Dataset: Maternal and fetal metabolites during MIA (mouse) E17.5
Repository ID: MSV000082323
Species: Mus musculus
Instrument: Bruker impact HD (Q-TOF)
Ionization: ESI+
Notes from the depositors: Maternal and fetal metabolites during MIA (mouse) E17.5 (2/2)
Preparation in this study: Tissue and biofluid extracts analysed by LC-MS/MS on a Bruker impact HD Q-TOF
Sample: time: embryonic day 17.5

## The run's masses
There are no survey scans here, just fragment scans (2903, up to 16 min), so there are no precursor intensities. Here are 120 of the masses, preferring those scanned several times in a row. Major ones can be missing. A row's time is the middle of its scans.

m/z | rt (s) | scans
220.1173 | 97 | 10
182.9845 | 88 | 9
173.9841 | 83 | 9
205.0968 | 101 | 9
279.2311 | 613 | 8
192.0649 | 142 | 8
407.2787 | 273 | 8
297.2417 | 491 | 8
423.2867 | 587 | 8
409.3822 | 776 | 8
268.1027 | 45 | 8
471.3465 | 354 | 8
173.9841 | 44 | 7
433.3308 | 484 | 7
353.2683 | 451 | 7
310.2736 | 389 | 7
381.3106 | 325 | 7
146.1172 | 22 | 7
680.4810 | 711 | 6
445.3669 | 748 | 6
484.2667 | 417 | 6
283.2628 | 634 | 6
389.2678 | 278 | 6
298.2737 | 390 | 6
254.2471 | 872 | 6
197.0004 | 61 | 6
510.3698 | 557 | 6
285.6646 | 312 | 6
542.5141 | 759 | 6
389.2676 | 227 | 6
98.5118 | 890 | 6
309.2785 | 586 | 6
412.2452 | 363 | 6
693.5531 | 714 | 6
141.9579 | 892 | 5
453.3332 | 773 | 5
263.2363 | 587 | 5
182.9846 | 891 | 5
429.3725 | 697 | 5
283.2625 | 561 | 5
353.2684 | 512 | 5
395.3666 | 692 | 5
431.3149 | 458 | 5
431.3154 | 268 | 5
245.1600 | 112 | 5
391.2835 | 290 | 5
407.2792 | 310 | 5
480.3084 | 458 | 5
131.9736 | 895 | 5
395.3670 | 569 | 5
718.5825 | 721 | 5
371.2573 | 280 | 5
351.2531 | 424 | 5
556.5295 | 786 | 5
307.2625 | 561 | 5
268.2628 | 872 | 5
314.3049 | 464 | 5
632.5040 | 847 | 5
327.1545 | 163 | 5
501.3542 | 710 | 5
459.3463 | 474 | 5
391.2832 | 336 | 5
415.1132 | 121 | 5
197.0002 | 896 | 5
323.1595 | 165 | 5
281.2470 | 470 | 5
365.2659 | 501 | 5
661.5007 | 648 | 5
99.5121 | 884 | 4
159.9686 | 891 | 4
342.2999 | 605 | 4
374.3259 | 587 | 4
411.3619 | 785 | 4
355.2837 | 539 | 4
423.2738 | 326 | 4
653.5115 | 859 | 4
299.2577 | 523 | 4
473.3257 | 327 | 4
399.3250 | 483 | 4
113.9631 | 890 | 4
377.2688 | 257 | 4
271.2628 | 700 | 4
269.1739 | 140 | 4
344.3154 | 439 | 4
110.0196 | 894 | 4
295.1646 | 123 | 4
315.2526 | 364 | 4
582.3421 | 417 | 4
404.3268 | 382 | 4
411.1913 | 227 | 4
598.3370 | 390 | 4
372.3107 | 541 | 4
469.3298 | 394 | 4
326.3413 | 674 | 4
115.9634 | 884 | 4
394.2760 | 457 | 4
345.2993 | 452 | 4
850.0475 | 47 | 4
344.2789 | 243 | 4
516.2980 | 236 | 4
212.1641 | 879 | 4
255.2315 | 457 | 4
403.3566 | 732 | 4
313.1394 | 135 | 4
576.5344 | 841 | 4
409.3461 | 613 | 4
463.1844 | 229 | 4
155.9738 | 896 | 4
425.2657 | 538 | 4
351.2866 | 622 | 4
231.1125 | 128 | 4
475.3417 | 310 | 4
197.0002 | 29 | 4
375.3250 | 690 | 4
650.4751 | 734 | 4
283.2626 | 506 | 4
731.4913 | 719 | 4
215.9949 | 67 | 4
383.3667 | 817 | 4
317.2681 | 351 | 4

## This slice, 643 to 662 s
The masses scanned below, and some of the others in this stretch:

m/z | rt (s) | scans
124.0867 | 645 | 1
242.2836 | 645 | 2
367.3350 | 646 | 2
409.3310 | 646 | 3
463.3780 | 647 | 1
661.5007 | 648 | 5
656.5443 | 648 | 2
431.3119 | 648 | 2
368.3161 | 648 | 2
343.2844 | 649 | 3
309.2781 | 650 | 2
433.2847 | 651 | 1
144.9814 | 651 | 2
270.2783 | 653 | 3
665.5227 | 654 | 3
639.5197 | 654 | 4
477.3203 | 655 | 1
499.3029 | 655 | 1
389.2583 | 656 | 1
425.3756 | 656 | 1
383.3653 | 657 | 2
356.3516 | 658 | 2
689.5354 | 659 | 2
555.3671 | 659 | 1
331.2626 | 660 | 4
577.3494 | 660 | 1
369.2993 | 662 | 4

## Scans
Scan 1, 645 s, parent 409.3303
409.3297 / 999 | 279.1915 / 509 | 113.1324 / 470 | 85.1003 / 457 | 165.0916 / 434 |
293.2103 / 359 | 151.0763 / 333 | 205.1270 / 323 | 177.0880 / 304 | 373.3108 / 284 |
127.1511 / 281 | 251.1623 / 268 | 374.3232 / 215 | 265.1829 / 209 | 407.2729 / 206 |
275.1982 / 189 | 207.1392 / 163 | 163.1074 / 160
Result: Fragment formulas: 293.2103 C18H29O3+, 251.1623 C15H23O3+, 113.1324 C8H17+, 85.1003 C6H13+. Ion formula probably C25H45O4+.

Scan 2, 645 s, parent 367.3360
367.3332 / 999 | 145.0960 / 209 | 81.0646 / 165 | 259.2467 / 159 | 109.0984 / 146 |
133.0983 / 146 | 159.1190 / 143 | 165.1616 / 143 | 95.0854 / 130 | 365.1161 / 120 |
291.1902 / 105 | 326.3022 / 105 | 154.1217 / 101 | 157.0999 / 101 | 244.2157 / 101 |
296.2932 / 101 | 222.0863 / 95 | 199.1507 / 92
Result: Ion formula C27H43+; adduct and structure open. A better scan would help confirm this. Some main peaks are unassigned, so the spectrum may be mixed.

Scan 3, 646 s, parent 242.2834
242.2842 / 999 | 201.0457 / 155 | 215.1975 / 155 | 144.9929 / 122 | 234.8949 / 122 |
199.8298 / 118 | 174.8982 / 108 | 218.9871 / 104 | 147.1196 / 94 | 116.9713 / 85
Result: Ion formula probably C16H36N+.

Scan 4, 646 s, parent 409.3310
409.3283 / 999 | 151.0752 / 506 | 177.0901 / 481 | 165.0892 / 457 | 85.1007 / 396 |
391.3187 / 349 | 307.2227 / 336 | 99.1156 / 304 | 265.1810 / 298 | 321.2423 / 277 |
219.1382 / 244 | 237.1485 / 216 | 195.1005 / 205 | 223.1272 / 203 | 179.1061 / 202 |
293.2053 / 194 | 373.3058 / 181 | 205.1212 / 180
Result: Mass differences fit H2O to 391.3187. Fragments with one fitting formula: 151.0752 C9H11O2+, 85.1007 C6H13+. No confident formula. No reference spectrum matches.

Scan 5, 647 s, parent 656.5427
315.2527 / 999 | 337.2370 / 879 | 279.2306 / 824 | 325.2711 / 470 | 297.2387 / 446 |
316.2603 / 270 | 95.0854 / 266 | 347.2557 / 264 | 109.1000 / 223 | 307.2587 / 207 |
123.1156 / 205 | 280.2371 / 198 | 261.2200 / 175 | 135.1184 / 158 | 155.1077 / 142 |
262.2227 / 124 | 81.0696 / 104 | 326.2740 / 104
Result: Ion formula probably C38H74NO7+. A better scan would help confirm this. Estimated probability 0.80.

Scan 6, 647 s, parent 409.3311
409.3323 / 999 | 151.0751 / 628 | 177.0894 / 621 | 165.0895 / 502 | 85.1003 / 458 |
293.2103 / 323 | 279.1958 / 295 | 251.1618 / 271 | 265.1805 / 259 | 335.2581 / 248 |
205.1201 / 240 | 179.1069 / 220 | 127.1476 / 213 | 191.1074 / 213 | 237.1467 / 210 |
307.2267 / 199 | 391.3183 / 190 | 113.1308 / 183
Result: Mass differences fit H2O to 391.3183. Fragments with one fitting formula: 151.0751 C9H11O2+, 127.1476 C9H19+, 85.1003 C6H13+. No confident formula. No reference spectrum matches.

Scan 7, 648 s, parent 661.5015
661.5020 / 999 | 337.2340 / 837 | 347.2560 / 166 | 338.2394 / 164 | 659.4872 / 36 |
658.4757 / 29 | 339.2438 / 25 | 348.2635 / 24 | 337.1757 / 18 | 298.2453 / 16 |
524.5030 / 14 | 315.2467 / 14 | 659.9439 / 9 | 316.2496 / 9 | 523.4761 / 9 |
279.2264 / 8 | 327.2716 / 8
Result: Ion formula probably C38H70NaO7+. Another ion of the same compound would help confirm this. Estimated probability 0.80.

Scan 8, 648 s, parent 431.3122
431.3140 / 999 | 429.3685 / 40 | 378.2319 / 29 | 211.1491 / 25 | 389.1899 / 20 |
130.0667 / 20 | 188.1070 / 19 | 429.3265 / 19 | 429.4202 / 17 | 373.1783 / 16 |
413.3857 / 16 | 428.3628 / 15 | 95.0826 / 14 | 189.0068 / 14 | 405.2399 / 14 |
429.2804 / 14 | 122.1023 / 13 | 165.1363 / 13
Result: Ion formula probably C25H44NaO4+. Another ion of the same compound would help confirm this.

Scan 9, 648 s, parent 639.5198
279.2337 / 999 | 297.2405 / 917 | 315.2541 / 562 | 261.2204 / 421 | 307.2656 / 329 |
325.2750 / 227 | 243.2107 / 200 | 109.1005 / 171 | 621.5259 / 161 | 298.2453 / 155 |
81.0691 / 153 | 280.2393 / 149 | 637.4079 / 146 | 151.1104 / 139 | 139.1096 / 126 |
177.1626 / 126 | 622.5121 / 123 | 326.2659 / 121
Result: Ion formula probably C38H71O7+. Another ion of the same compound would help confirm this.

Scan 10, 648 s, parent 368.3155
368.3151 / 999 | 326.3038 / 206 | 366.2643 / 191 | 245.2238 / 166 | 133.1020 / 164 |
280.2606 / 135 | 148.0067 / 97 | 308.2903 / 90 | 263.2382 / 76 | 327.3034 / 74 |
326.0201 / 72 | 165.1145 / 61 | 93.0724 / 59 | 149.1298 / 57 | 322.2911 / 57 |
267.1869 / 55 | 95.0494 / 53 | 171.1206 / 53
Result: Mass differences fit C2H2O to 326.3038. Fragment formulas: 326.3038 C20H40NO2+, 95.0494 C6H7O+. Ion formula probably C22H42NO3+.

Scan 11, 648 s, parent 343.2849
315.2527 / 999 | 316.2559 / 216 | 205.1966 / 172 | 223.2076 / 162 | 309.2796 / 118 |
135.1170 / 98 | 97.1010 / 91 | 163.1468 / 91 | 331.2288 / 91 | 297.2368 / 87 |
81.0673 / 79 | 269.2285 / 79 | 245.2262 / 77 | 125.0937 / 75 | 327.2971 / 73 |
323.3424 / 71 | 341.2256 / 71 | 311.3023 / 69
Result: Mass differences fit C2H4 to 315.2527. Ion formula probably C20H39O4+. A better scan would help confirm this. Estimated probability 0.88.
Ranked candidates for C20H38O4 [M+H]+: Diethyl hexadecanedioate, CCOC(=O)CCCCCCCCCCCCCCC(=O)OCC 0.12; diethyl 2-propan-2-yltridecanedioate, CCOC(=O)CCCCCCCCCCC(C(=O)OCC)C(C)C 0.03; diethyl 3-ethyltetradecanedioate, CCOC(=O)CCCCCCCCCCC(CC)CC(=O)OCC 0.03; diethyl 2,3-dimethyltetradecanedioate, CCOC(=O)CCCCCCCCCCC(C)C(C)C(=O)OCC 0.03; not listed 0.79

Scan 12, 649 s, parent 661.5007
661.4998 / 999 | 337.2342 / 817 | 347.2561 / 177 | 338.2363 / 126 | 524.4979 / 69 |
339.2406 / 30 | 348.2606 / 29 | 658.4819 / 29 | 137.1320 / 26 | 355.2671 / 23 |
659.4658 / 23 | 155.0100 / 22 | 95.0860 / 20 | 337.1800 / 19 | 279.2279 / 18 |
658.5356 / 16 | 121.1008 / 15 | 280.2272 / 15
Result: Ion formula probably C38H70NaO7+. Another ion of the same compound would help confirm this. Estimated probability 0.80.

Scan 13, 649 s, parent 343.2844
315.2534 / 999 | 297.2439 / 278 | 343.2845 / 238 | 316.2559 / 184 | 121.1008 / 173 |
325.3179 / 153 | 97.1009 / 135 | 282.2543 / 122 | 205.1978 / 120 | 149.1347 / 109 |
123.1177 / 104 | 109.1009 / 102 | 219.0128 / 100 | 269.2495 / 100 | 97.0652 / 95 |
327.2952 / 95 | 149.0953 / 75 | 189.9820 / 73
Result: Mass differences fit C2H4 to 315.2534. Assigned product ions: 149.0953 C10H13O+, 121.1008 C9H13+, 109.1009 C8H13+, 97.1009 C7H13+, 97.0652 C6H9O+. Ion formula probably C20H39O4+.

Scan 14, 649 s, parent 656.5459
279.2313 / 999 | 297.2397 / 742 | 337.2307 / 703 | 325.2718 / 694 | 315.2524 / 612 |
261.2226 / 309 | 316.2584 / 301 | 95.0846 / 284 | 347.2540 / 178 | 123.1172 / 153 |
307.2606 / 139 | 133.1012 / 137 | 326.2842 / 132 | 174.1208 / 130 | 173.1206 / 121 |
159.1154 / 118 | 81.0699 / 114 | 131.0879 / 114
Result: Fragments: 325.2718 C20H37O3+, 315.2524 C18H35O4+, 279.2313 C18H31O2+, 95.0846 C7H11+. Ion formula probably C38H74NO7+. Estimated probability 0.82.

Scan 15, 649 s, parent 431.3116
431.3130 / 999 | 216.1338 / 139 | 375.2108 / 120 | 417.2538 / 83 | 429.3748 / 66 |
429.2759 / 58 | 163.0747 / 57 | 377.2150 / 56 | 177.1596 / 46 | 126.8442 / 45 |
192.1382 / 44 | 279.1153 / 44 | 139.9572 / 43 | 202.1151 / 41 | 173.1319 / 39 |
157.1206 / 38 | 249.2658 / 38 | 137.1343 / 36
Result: Ion formula probably C25H44NaO4+. Another ion of the same compound would help confirm this.

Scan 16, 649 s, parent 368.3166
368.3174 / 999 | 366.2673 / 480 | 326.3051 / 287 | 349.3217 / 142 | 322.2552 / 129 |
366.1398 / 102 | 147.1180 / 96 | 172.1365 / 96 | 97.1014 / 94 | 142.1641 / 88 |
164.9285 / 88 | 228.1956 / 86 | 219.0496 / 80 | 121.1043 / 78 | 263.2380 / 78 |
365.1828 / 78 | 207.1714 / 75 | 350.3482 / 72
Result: Mass differences fit C2H2O to 326.3051. Fragments with one fitting formula: 97.1014 C7H13+. No confident formula. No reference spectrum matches.

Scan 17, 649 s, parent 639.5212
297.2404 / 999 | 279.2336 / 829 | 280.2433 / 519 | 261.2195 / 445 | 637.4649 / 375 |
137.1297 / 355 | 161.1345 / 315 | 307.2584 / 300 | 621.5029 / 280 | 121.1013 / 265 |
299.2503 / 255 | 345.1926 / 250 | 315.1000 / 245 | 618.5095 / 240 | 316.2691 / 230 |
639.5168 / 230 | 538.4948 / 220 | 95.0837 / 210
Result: Ion formula probably C38H71O7+. Another ion of the same compound would help confirm this. Some main peaks are unassigned, so the spectrum may be mixed.

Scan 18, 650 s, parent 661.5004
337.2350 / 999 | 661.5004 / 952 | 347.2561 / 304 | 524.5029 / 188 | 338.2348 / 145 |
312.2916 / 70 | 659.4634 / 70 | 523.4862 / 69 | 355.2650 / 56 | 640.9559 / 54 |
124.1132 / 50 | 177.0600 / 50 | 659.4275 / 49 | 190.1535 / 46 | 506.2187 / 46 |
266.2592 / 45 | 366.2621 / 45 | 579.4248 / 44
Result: Ion formula probably C38H70NaO7+. Another ion of the same compound would help confirm this. Estimated probability 0.80.

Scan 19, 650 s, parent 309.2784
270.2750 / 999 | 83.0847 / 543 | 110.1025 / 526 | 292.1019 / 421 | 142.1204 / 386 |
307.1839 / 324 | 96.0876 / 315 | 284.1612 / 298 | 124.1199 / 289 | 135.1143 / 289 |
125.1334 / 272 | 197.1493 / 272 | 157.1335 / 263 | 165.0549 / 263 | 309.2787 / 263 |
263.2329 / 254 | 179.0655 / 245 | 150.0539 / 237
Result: Ion formula probably C20H37O2+. Some main peaks are unassigned, so the spectrum may be mixed.

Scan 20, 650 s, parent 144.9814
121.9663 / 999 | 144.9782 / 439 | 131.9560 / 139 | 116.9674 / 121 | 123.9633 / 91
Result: Likely inorganic or metal-containing ion. Estimated probability 0.80.

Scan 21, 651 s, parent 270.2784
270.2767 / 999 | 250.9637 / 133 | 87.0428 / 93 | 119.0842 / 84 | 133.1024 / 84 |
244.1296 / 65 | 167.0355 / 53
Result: Ion formula C17H36NO+; adduct and structure open. A better scan would help confirm this.

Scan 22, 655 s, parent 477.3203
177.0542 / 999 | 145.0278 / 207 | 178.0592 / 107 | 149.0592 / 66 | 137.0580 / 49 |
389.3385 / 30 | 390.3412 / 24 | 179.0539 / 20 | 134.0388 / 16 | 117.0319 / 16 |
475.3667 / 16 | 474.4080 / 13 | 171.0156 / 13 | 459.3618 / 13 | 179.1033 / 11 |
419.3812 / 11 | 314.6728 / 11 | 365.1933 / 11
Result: Assigned ions: 177.0542 C10H9O3+, 149.0592 C9H9O2+, 145.0278 C9H5O2+. Ion formula C28H45O6+; adduct and structure open. Estimated probability 0.99. Class: Cinnamic acids and derivatives.

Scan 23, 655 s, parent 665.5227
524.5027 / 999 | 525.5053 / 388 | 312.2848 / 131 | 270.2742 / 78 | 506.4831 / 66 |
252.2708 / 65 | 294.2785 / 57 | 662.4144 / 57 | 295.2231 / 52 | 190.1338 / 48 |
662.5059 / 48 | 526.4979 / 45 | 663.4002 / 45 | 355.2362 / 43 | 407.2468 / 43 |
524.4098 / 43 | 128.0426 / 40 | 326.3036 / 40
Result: Mass differences fit C2H8NO4P to 524.5027. Peaks explained: 524.5027 C33H66NO3+, 294.2785 C19H36NO+. Tentatively the lipid PE-Cer 33:0;O3 (C35H73N2O7P, [M+H]+). Estimated probability 0.58.

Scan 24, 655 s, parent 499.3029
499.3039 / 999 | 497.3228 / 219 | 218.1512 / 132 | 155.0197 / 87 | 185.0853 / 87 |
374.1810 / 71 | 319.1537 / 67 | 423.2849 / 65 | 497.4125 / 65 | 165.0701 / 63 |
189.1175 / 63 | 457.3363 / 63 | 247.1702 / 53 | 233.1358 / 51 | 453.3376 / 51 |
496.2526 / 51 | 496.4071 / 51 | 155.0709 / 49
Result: Ion formula C28H44NaO6+; adduct and structure open. Another ion of the same compound would help confirm this.

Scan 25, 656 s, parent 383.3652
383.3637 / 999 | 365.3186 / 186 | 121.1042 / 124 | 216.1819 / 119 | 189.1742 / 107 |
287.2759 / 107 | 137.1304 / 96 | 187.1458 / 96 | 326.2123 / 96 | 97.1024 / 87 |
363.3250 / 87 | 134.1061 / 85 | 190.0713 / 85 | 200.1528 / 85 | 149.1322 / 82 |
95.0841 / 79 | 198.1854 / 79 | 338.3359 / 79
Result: Fragments with one fitting formula: 149.1322 C11H17+. No confident formula. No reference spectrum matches.

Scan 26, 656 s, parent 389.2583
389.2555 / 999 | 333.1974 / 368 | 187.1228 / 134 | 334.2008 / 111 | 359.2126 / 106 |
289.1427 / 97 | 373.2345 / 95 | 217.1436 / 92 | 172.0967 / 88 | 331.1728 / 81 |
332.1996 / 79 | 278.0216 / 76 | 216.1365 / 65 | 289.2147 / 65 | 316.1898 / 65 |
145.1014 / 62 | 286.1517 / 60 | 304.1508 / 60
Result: Fragments with one fitting formula: 172.0967 C8H14NO3+, 145.1014 C11H13+. No confident formula. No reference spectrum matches.

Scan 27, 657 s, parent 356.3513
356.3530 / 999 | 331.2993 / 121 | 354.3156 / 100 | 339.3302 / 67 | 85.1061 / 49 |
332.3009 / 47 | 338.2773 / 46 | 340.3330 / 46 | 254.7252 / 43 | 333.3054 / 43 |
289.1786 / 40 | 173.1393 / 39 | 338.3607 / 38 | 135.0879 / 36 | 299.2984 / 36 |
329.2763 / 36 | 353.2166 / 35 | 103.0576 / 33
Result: Ion formula probably C22H46NO2+.

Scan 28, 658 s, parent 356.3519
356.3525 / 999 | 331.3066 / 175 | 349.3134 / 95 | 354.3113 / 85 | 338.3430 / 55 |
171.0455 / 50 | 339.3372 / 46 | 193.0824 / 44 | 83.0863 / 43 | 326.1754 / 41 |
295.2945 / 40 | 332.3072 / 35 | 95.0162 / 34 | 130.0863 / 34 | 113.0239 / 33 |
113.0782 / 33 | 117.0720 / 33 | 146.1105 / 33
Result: Ion formula probably C22H46NO2+.

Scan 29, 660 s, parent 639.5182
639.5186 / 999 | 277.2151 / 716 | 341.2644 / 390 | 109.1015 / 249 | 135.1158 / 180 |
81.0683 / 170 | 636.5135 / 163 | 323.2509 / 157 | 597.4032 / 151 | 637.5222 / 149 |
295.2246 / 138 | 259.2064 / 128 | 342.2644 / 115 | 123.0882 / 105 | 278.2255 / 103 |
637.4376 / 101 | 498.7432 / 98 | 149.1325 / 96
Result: Fragments with one fitting formula: 149.1325 C11H17+, 135.1158 C10H15+, 109.1015 C8H13+. No confident formula. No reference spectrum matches.

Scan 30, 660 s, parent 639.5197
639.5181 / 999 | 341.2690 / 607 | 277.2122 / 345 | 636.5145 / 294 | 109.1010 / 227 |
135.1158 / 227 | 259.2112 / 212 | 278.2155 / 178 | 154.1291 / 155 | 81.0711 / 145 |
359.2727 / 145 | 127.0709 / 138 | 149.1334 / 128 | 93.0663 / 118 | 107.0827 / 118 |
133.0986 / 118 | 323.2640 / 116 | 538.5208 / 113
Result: Fragments with one fitting formula: 135.1158 C10H15+, 109.1010 C8H13+. No confident formula. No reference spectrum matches.

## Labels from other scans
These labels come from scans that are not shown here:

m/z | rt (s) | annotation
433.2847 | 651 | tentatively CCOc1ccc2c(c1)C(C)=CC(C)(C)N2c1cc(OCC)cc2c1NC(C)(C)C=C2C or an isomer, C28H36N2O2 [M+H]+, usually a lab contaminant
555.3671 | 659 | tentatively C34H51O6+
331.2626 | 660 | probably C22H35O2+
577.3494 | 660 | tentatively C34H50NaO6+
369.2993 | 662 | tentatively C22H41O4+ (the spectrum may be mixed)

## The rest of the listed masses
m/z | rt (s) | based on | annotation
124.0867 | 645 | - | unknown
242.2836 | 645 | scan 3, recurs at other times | tentatively C16H36N+ (perhaps background, or a peak's tail)
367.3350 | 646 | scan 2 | probably C27H43+ (the spectrum may be mixed)
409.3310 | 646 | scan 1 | tentatively C25H45O4+
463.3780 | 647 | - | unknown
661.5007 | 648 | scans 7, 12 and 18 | tentatively C38H70NaO7+
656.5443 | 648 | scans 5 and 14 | tentatively C38H74NO7+
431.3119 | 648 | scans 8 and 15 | tentatively C25H44NaO4+
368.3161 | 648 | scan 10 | tentatively C22H42NO3+
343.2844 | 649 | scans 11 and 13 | tentatively C20H39O4+
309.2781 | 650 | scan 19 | tentatively C20H37O2+ (the spectrum may be mixed)
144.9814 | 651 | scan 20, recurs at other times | probably an inorganic or metal-containing ion (perhaps background, or a peak's tail)
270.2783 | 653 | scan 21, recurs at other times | probably C17H36NO+ (perhaps background, or a peak's tail)
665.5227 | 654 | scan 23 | tentatively PE-Cer 33:0;O3, C35H73N2O7P [M+H]+
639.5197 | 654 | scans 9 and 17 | tentatively C38H71O7+
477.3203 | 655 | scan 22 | C28H45O6+
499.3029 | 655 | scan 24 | probably C28H44NaO6+
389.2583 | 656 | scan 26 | unknown
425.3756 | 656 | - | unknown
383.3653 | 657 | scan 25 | unknown
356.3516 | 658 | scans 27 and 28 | tentatively C22H46NO2+
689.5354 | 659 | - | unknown